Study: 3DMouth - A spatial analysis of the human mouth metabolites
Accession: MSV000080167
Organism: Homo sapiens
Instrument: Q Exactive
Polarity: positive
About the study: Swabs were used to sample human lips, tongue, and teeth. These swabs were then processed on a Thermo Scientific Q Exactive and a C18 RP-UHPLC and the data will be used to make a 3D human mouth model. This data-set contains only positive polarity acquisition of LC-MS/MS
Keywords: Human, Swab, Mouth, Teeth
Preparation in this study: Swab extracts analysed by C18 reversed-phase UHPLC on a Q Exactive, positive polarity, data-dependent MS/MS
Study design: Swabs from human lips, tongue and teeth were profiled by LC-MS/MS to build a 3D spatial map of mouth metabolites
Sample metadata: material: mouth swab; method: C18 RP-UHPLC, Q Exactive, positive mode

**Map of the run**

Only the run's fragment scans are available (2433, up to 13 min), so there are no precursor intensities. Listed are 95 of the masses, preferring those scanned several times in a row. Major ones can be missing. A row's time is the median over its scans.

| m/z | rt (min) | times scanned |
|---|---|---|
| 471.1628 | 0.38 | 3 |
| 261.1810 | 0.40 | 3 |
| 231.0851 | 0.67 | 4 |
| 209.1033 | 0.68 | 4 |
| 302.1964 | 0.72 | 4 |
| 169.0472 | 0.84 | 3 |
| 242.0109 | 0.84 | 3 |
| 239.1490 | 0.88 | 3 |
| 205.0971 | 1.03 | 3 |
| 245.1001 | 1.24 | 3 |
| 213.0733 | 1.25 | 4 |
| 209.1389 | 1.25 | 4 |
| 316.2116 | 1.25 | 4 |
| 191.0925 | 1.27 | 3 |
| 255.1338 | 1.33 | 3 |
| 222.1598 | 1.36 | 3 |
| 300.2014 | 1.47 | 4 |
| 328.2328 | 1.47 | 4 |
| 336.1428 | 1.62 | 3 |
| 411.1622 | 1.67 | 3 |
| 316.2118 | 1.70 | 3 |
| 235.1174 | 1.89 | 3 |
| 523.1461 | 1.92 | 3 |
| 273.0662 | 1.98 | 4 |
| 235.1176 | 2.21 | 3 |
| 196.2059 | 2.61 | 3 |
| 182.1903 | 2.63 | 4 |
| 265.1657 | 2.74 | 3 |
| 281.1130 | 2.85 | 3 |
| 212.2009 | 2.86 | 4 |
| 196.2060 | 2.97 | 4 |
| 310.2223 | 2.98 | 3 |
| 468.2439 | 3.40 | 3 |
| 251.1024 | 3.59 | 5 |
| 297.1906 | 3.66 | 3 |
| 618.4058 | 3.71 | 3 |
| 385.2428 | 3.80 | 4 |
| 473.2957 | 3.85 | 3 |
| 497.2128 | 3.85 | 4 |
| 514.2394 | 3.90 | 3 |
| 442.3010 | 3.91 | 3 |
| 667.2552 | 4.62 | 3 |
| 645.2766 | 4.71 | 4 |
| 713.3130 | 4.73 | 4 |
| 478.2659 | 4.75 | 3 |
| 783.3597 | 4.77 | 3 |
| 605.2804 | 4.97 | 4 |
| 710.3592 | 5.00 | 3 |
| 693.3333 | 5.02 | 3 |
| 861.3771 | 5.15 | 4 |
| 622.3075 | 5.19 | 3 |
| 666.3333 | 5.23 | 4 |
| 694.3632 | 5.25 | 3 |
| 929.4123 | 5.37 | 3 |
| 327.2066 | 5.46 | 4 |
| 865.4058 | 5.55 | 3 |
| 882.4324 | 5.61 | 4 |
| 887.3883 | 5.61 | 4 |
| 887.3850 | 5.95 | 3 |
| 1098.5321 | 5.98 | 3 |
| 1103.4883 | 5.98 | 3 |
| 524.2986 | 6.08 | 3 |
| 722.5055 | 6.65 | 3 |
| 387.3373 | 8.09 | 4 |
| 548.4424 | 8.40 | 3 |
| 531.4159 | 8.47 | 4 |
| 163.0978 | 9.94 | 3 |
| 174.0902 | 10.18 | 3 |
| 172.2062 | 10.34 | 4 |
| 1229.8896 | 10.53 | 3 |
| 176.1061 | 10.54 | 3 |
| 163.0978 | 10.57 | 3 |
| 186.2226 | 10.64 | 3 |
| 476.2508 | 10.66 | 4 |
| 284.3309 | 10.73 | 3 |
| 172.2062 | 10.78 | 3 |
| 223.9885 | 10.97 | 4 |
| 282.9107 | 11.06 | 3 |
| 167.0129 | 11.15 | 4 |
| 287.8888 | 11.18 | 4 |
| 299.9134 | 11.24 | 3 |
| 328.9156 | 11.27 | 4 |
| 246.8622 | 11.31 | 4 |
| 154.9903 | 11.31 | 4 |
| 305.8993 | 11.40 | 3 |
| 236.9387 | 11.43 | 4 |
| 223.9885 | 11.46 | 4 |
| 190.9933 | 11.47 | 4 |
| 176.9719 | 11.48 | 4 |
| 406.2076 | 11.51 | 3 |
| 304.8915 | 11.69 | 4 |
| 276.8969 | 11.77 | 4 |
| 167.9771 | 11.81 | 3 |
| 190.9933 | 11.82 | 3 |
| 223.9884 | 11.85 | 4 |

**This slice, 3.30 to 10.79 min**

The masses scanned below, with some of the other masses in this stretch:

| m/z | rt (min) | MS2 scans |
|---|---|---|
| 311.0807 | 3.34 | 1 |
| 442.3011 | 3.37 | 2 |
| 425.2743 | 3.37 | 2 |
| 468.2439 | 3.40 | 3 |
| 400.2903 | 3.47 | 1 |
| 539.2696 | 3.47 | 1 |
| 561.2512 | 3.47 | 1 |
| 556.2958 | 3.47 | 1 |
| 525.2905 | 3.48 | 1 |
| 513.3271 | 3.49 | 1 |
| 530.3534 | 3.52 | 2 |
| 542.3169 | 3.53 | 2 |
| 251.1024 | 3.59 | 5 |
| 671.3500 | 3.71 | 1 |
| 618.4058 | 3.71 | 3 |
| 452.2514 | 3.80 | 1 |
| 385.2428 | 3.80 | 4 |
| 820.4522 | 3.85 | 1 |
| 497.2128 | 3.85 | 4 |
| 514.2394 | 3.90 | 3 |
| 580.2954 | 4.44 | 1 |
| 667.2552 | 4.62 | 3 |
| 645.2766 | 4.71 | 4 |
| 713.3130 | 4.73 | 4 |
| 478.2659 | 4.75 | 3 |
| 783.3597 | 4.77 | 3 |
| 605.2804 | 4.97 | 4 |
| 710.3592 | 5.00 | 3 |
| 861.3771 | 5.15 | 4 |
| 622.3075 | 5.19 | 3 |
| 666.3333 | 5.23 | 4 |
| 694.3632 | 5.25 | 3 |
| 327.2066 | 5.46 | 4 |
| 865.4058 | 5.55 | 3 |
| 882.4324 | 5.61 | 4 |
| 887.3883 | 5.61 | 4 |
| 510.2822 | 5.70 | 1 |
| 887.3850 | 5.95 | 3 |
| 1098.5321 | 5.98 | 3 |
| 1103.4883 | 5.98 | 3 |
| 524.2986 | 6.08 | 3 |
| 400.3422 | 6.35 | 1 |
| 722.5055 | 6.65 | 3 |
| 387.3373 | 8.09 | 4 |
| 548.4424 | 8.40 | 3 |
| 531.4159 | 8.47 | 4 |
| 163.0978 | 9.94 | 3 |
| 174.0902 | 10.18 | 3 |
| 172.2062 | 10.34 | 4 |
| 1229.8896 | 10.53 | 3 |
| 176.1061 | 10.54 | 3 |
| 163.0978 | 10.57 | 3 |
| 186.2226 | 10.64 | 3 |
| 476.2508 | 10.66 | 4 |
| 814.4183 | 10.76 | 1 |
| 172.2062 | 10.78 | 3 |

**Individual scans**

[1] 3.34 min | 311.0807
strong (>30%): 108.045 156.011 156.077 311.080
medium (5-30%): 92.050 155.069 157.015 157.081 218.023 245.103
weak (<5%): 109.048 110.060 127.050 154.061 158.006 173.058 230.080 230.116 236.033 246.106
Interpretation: Sulfadimethoxine, C12H14N4O4S, [M+H]+, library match (level 2). SMILES COc1cc(NS(=O)(=O)c2ccc(N)cc2)nc(OC)n1 Ambiguous: Sulfadoxine (COc1ncnc(NS(=O)(=O)c2ccc(N)cc2)c1OC) fits too. Class: Benzenoids / Benzene and substituted derivatives.
Annotated peaks:
311.080: precursor
245.103: C12H13N4O2+ loss of H2O2S
218.023: C6H8N3O4S+ loss of C6H7N
156.077: C6H10N3O2+ loss of C6H5NO2S
156.011: C6H6NO2S+ loss of C6H9N3O2
154.061: C6H8N3O2+ loss of C6H7NO2S
127.050: C5H7N2O2+ loss of C7H8N2O2S
110.060: C6H8NO+
108.045: C6H6NO+
92.050: C6H6N+

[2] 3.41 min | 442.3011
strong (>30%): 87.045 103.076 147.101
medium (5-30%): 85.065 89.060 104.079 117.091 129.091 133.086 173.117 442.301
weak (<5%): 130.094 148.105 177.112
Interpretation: C20H44NO9+; most likely C20H40O9 as [M+NH4]+. No structure assigned. (p = 0.92). Likely class: Organooxygen compounds.
Annotated peaks:
442.301: precursor
173.117: C9H17O3+
147.101: C7H15O3+
133.086: C6H13O3+
129.091: C7H13O2+
117.091: C6H13O2+
103.076: C5H11O2+
89.060: C4H9O2+
87.045: C4H7O2+
85.065: C5H9O+
Possible structures for C20H40O9 [M+NH4]+ (probability):
C=CCOCCOCCOCCOCCOCCOCCOCCOCCOC, p=0.44
COCCOCCOCCOCCOCCOCCOCCC(=O)OC(C)(C)C, p=0.04
C=C(C)OCCOCCOCCOCCOCCOCCOCCOCCOC (in silico), p=0.03
other, p=0.49

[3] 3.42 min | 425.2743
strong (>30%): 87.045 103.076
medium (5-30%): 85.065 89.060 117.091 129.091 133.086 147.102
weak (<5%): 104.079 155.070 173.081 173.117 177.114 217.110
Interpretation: Appears at about the same time as scan 2, and the two masses fit one molecule, C20H40O9, as [M+NH4]+ there and [M+H]+ here. So this ion is probably C20H41O9+.
Annotated peaks:
173.117: C9H17O3+
147.102: C7H15O3+
133.086: C6H13O3+
129.091: C7H13O2+
117.091: C6H13O2+
103.076: C5H11O2+
89.060: C4H9O2+
87.045: C4H7O2+
85.065: C5H9O+
Possible structures for C20H40O9 [M+H]+ (probability):
C=CCOCCOCCOCCOCCOCCOCCOCCOCCOC, p=0.47
C=C(C)OCCOCCOCCOCCOCCOCCOCCOCCOC (in silico), p=0.03
other, p=0.50

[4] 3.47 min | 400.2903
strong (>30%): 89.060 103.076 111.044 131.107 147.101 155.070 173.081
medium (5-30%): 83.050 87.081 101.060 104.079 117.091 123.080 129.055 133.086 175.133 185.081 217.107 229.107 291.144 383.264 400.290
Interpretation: C18H42NO8+; most likely C18H38O8 as [M+NH4]+. No structure assigned. (p = 0.99). Likely class: Organooxygen compounds.
Annotated peaks:
400.290: precursor
383.264: C18H39O8+ loss of NH3
185.081: C9H13O4+
175.133: C9H19O3+
147.101: C7H15O3+
133.086: C6H13O3+
131.107: C7H15O2+
129.055: C6H9O3+
123.080: C8H11O+
117.091: C6H13O2+
111.044: C6H7O2+
103.076: C5H11O2+
101.060: C5H9O2+
89.060: C4H9O2+
87.081: C5H11O+
83.050: C5H7O+
Possible structures for C18H38O8 [M+NH4]+ (probability):
CCCOCCOCCOCCOCCOCCOCCOCCOC, p=0.10
COCCOCCOCCOCCOCCOCCOCCOC(C)C, p=0.06
other, p=0.84

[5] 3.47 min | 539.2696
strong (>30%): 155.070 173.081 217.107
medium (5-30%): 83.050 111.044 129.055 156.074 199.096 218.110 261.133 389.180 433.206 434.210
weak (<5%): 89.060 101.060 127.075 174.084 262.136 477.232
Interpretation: C24H43O13+; most likely C24H42O13 as [M+H]+. No structure assigned. (p = 0.99). Likely class: Carboxylic acids and derivatives.
Annotated peaks:
433.206: C20H33O10+ loss of C4H10O3
389.180: C18H29O9+ loss of C6H14O4
261.133: C12H21O6+
199.096: C10H15O4+
129.055: C6H9O3+
111.044: C6H7O2+
83.050: C5H7O+
Possible structures for C24H42O13 [M+H]+ (probability):
O=C(CCCCC(=O)OCCOCCOC(=O)CCCCC(=O)OCCOCCO)OCCOCCO (in silico), p=0.13
other, p=0.87

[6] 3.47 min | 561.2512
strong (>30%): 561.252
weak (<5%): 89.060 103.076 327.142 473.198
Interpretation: Comes out with scan 5, and the two masses fit one molecule, C24H42O13, as [M+H]+ there and [M+Na]+ here. The ion is then C24H42NaO13+.
Annotated peaks:
561.252: precursor
103.076: C5H11O2+
89.060: C4H9O2+

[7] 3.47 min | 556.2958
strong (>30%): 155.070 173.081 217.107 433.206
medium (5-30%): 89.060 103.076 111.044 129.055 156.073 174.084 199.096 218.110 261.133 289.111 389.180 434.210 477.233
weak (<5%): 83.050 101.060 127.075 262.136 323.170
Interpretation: Comes out with scan 5, and together they fit one molecule, C24H42O13, as [M+H]+ there and [M+NH4]+ here. That would make the ion C24H46NO13+.
Annotated peaks:
477.233: C22H37O11+
261.133: C12H21O6+
199.096: C10H15O4+
129.055: C6H9O3+
111.044: C6H7O2+
103.076: C5H11O2+
89.060: C4H9O2+
83.050: C5H7O+
Possible structures for C24H42O13 [M+NH4]+ (probability):
O=C(CCCCC(=O)OCCOCCOC(=O)CCCCC(=O)OCCOCCO)OCCOCCO (in silico), p=0.18
other, p=0.82

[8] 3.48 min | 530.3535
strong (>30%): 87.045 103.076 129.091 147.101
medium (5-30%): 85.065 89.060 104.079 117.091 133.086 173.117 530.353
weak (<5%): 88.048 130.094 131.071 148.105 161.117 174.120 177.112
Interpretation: Tentatively C=CCOCCOCCOCCOCCOCCOCCOCCOCCOCCOCCOC (C24H48O11, [M+NH4]+). (p = 0.53). Likely class: Organooxygen compounds.
Annotated peaks:
530.353: precursor
177.112: C8H17O4+
173.117: C9H17O3+
147.101: C7H15O3+
133.086: C6H13O3+
129.091: C7H13O2+
117.091: C6H13O2+
103.076: C5H11O2+
89.060: C4H9O2+
87.045: C4H7O2+
85.065: C5H9O+
Possible structures for C24H48O11 [M+NH4]+ (probability):
C=CCOCCOCCOCCOCCOCCOCCOCCOCCOCCOCCOC, p=0.53
C=COCCCOCCOCCOCCOCCOCCOCCOCCOCCOCCOC, p=0.03
other, p=0.44

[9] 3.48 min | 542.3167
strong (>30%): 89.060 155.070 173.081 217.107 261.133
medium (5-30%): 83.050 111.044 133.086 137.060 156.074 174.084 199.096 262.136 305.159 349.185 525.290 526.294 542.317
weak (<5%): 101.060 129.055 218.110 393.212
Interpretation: C24H48NO12+; most likely C24H44O12 as [M+NH4]+. No structure assigned. (p = 0.93). Likely class: Carboxylic acids and derivatives.
Annotated peaks:
542.317: precursor
525.290: C24H45O12+ loss of NH3
393.212: C18H33O9+ loss of C6H15NO3
349.185: C16H29O8+ loss of C8H19NO4
305.159: C14H25O7+
261.133: C12H21O6+
199.096: C10H15O4+
137.060: C8H9O2+
133.086: C6H13O3+
129.055: C6H9O3+
111.044: C6H7O2+
101.060: C5H9O2+
89.060: C4H9O2+
83.050: C5H7O+

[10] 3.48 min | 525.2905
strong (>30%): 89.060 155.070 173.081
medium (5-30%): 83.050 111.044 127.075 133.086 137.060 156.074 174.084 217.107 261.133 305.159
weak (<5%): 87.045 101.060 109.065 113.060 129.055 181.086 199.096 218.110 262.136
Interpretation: Elutes with scan 9, and the two masses fit one molecule, C24H44O12, as [M+NH4]+ there and [M+H]+ here. The ion is then C24H45O12+.
Annotated peaks:
305.159: C14H25O7+
261.133: C12H21O6+
199.096: C10H15O4+
137.060: C8H9O2+
133.086: C6H13O3+
129.055: C6H9O3+
127.075: C7H11O2+
111.044: C6H7O2+
101.060: C5H9O2+
89.060: C4H9O2+
83.050: C5H7O+

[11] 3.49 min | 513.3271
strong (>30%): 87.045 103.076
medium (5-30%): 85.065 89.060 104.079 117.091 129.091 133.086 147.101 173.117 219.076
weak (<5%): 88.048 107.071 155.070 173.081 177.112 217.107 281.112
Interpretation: Appears at about the same time as scan 8, and the two masses fit one molecule, C24H48O11, as [M+NH4]+ there and [M+H]+ here. The ion is then C24H49O11+.
Annotated peaks:
173.117: C9H17O3+
147.101: C7H15O3+
133.086: C6H13O3+
129.091: C7H13O2+
117.091: C6H13O2+
103.076: C5H11O2+
89.060: C4H9O2+
87.045: C4H7O2+
85.065: C5H9O+
Possible structures for C24H48O11 [M+H]+ (probability):
C=CCOCCOCCOCCOCCOCCOCCOCCOCCOCCOCCOC, p=0.14
other, p=0.86

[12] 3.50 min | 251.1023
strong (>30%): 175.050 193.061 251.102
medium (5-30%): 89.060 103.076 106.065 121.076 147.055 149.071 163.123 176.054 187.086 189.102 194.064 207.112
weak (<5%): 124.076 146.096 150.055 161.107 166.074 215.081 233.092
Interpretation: Ion formula C12H15N2O4+; adduct and structure open. (p = 1.00).
Annotated peaks:
251.102: precursor
233.092: C12H13N2O3+ loss of H2O
215.081: C12H11N2O2+ loss of 2 H2O
207.112: C11H15N2O2+ loss of CO2
193.061: C9H9N2O3+ loss of C3H6O
189.102: C11H13N2O+ loss of CH2O3
187.086: C11H11N2O+ loss of CH2O2 + H2O
175.050: C9H7N2O2+ loss of C3H8O2
163.123: C10H15N2+ loss of C2O4
161.107: C10H13N2+ loss of C2H2O4
150.055: C8H8NO2+ loss of C4H7NO2
149.071: C8H9N2O+ loss of C4H6O3
147.055: C8H7N2O+ loss of C4H8O3
124.076: C7H10NO+ loss of C5H5NO3
121.076: C7H9N2+ loss of C5H6O4
106.065: C7H8N+ loss of C5H7NO4
103.076: C5H11O2+ loss of C7H4N2O2
89.060: C4H9O2+ loss of C8H6N2O2

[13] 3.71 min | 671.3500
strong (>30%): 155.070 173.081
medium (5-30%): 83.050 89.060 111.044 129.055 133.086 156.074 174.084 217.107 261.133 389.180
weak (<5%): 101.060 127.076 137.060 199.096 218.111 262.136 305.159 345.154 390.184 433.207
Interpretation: C30H55O16+; most likely C30H54O16 as [M+H]+. No structure assigned. (p = 0.93). Likely class: Carboxylic acids and derivatives.
Annotated peaks:
389.180: C18H29O9+
345.154: C16H25O8+
261.133: C12H21O6+
137.060: C8H9O2+
133.086: C6H13O3+
129.055: C6H9O3+
127.076: C7H11O2+
111.044: C6H7O2+
101.060: C5H9O2+
89.060: C4H9O2+
83.050: C5H7O+
Possible structures for C30H54O16 [M+H]+ (probability):
O=C(O)CCCCC(=O)OCCOCCOCCOCCOCCOCCOCCOCCOCCOC(=O)CCCCC(=O)O, p=0.10
other, p=0.90

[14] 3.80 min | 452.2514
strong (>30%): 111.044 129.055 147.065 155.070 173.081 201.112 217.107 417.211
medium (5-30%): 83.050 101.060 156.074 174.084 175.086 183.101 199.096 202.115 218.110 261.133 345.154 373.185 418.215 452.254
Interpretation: C20H38NO10+; most likely C20H34O10 as [M+NH4]+. No structure assigned. (p = 0.97). Likely class: Carboxylic acids and derivatives.
Annotated peaks:
452.254: precursor
417.211: C20H33O9+ loss of H2O + NH3
373.185: C18H29O8+
261.133: C12H21O6+ loss of C8H17NO4
201.112: C10H17O4+
199.096: C10H15O4+
183.101: C10H15O3+
147.065: C6H11O4+
129.055: C6H9O3+
111.044: C6H7O2+
101.060: C5H9O2+
83.050: C5H7O+

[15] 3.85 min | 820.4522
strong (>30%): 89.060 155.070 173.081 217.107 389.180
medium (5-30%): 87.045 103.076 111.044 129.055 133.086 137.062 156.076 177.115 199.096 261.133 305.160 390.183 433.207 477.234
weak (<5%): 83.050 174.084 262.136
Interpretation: C36H70NO19+; most likely C36H66O19 as [M+NH4]+. No structure assigned. (p = 0.95). Likely class: Carboxylic acids and derivatives.
Annotated peaks:
389.180: C18H29O9+
305.160: C14H25O7+
261.133: C12H21O6+
199.096: C10H15O4+
137.062: C8H9O2+
133.086: C6H13O3+
129.055: C6H9O3+
111.044: C6H7O2+
103.076: C5H11O2+
89.060: C4H9O2+
87.045: C4H7O2+
83.050: C5H7O+

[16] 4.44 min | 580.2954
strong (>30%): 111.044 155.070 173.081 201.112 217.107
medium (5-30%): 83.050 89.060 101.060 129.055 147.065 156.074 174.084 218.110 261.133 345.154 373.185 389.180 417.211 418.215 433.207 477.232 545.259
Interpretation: Best ion formula, uncertain: C26H46NO13+. Another ion of the same compound would help confirm this. (p = 0.82).
Annotated peaks:
545.259: C26H41O12+ loss of H2O + NH3
477.232: C22H37O11+ loss of C4H9NO2
433.207: C20H33O10+ loss of C6H13NO3
417.211: C20H33O9+ loss of C6H13NO4
389.180: C18H29O9+ loss of C8H17NO4
373.185: C18H29O8+
345.154: C16H25O8+
261.133: C12H21O6+
201.112: C10H17O4+
147.065: C6H11O4+
129.055: C6H9O3+
111.044: C6H7O2+
101.060: C5H9O2+
89.060: C4H9O2+
83.050: C5H7O+

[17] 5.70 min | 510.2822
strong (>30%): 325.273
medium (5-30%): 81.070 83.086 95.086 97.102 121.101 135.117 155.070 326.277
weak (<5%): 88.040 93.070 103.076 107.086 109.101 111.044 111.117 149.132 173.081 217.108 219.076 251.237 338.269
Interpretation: Ion formula C23H45NO9P+; adduct and structure open. (p = 0.94). Likely class: Glycerophospholipids.
Annotated peaks:
325.273: C20H37O3+ loss of C3H8NO6P
135.117: C10H15+
121.101: C9H13+
109.101: C8H13+
103.076: C5H11O2+
97.102: C7H13+
95.086: C7H11+
83.086: C6H11+
81.070: C6H9+

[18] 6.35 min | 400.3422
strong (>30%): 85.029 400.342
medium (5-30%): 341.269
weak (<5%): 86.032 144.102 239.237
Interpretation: Ion formula C23H46NO4+; adduct and structure open. (p = 1.00). Likely class: Fatty Acyls.
Annotated peaks:
400.342: precursor
341.269: C20H37O4+ loss of C3H9N
85.029: C4H5O2+

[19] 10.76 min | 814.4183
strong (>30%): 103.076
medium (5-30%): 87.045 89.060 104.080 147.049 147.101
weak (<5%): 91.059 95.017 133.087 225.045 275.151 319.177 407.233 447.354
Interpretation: Fragments with one fitting formula: 89.060 C4H9O2+, 87.045 C4H7O2+.

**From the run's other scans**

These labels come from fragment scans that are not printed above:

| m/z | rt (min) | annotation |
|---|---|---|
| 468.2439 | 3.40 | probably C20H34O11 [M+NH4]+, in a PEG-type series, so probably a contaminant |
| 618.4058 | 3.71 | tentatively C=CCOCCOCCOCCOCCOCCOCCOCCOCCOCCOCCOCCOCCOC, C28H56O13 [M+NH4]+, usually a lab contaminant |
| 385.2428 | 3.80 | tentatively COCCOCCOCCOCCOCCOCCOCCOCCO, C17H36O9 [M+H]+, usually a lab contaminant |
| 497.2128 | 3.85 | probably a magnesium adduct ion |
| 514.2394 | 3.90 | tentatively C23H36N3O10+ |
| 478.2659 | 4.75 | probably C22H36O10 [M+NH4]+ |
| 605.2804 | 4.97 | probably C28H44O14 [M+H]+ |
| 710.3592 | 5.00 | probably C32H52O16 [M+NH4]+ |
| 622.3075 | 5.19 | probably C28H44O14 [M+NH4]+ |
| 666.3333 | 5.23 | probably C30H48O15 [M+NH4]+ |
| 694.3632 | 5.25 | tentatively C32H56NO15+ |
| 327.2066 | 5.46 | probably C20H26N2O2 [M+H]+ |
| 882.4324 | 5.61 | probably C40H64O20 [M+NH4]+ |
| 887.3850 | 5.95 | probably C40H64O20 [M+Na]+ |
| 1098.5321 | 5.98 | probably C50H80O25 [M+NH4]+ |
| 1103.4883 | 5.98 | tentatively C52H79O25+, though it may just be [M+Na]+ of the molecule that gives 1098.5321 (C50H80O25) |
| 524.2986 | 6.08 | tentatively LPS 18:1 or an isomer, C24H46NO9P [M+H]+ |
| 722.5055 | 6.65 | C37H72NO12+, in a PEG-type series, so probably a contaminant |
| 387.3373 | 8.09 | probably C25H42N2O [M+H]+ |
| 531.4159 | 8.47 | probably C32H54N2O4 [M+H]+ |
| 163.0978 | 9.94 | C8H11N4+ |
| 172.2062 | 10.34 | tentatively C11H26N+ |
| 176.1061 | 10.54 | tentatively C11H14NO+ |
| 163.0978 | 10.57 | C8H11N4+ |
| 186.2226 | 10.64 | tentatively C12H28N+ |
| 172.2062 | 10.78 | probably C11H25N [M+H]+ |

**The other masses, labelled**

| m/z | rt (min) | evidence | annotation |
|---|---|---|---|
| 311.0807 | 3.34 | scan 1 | putatively Sulfadimethoxine or an isomer, C12H14N4O4S [M+H]+, often an added standard |
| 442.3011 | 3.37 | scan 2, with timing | probably [M+NH4]+ of the molecule that gives 425.2743 (C20H40O9), in a PEG-type series, so probably a contaminant |
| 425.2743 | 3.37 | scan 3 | probably C20H40O9 [M+H]+, in a PEG-type series, so probably a contaminant |
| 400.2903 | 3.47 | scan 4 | probably C18H38O8 [M+NH4]+, in a PEG-type series, so probably a contaminant |
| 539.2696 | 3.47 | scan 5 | probably C24H42O13 [M+H]+, in a PEG-type series, so probably a contaminant |
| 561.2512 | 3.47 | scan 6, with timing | probably [M+Na]+ of the molecule that gives 539.2696 (C24H42O13), in a PEG-type series, so probably a contaminant |
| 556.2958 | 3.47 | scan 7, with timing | probably [M+NH4]+ of the molecule that gives 539.2696 (C24H42O13), in a PEG-type series, so probably a contaminant |
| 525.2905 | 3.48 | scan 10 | probably C24H44O12 [M+H]+, in a PEG-type series, so probably a contaminant |
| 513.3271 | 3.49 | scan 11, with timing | probably [M+H]+ of the molecule that gives 530.3534 (tentatively C=CCOCCOCCOCCOCCOCCOCCOCCOCCOCCOCCOC), usually a lab contaminant |
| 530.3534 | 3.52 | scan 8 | tentatively C=CCOCCOCCOCCOCCOCCOCCOCCOCCOCCOCCOC, C24H48O11 [M+NH4]+, usually a lab contaminant |
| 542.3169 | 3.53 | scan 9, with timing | probably [M+NH4]+ of the molecule that gives 525.2905 (C24H44O12), in a PEG-type series, so probably a contaminant |
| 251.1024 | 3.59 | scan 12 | C12H15N2O4+ |
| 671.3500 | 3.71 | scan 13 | probably C30H54O16 [M+H]+ |
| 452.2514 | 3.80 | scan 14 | probably C20H34O10 [M+NH4]+ |
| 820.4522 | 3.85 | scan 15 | probably C36H66O19 [M+NH4]+ |
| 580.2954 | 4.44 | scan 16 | tentatively C26H46NO13+ |
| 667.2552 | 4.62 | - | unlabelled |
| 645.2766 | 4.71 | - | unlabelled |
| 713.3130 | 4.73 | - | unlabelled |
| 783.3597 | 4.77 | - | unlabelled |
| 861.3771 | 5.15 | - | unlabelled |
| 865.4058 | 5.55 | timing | probably [M+H]+ of the molecule that gives 882.4324 (C40H64O20) |
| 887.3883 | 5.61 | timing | probably [M+Na]+ of the molecule that gives 882.4324 (C40H64O20) |
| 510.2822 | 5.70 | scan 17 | C23H45NO9P+ |
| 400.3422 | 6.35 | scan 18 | C23H46NO4+ |
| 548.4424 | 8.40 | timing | probably [M+NH4]+ of the molecule that gives 531.4159 (C32H54N2O4) |
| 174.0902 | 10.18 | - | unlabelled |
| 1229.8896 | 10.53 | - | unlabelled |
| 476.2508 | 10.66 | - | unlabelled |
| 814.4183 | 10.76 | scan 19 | unlabelled |

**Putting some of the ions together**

- At 3.37 min, 2 masses probably come from one molecule, C20H40O9, in a PEG-type series, so probably a contaminant: 425.2743 [M+H]+ and 442.3011 [M+NH4]+.
- At 3.47 min, 3 masses probably come from one molecule, C24H42O13, in a PEG-type series, so probably a contaminant: 539.2696 [M+H]+, 561.2512 [M+Na]+ and 556.2958 [M+NH4]+.
- At 3.48 min, 2 masses probably come from one molecule, C24H44O12, in a PEG-type series, so probably a contaminant: 525.2905 [M+H]+ and 542.3169 [M+NH4]+.
- At 3.52 min, 2 masses probably come from one molecule, tentatively C=CCOCCOCCOCCOCCOCCOCCOCCOCCOCCOCCOC (C24H48O11), usually a lab contaminant: 530.3534 [M+NH4]+ and 513.3271 [M+H]+.
- At 5.61 min, 3 masses probably come from one molecule, C40H64O20: 882.4324 [M+NH4]+, 865.4058 [M+H]+ and 887.3883 [M+Na]+.
- At 8.47 min, 2 masses probably come from one molecule, C32H54N2O4: 531.4159 [M+H]+ and 548.4424 [M+NH4]+.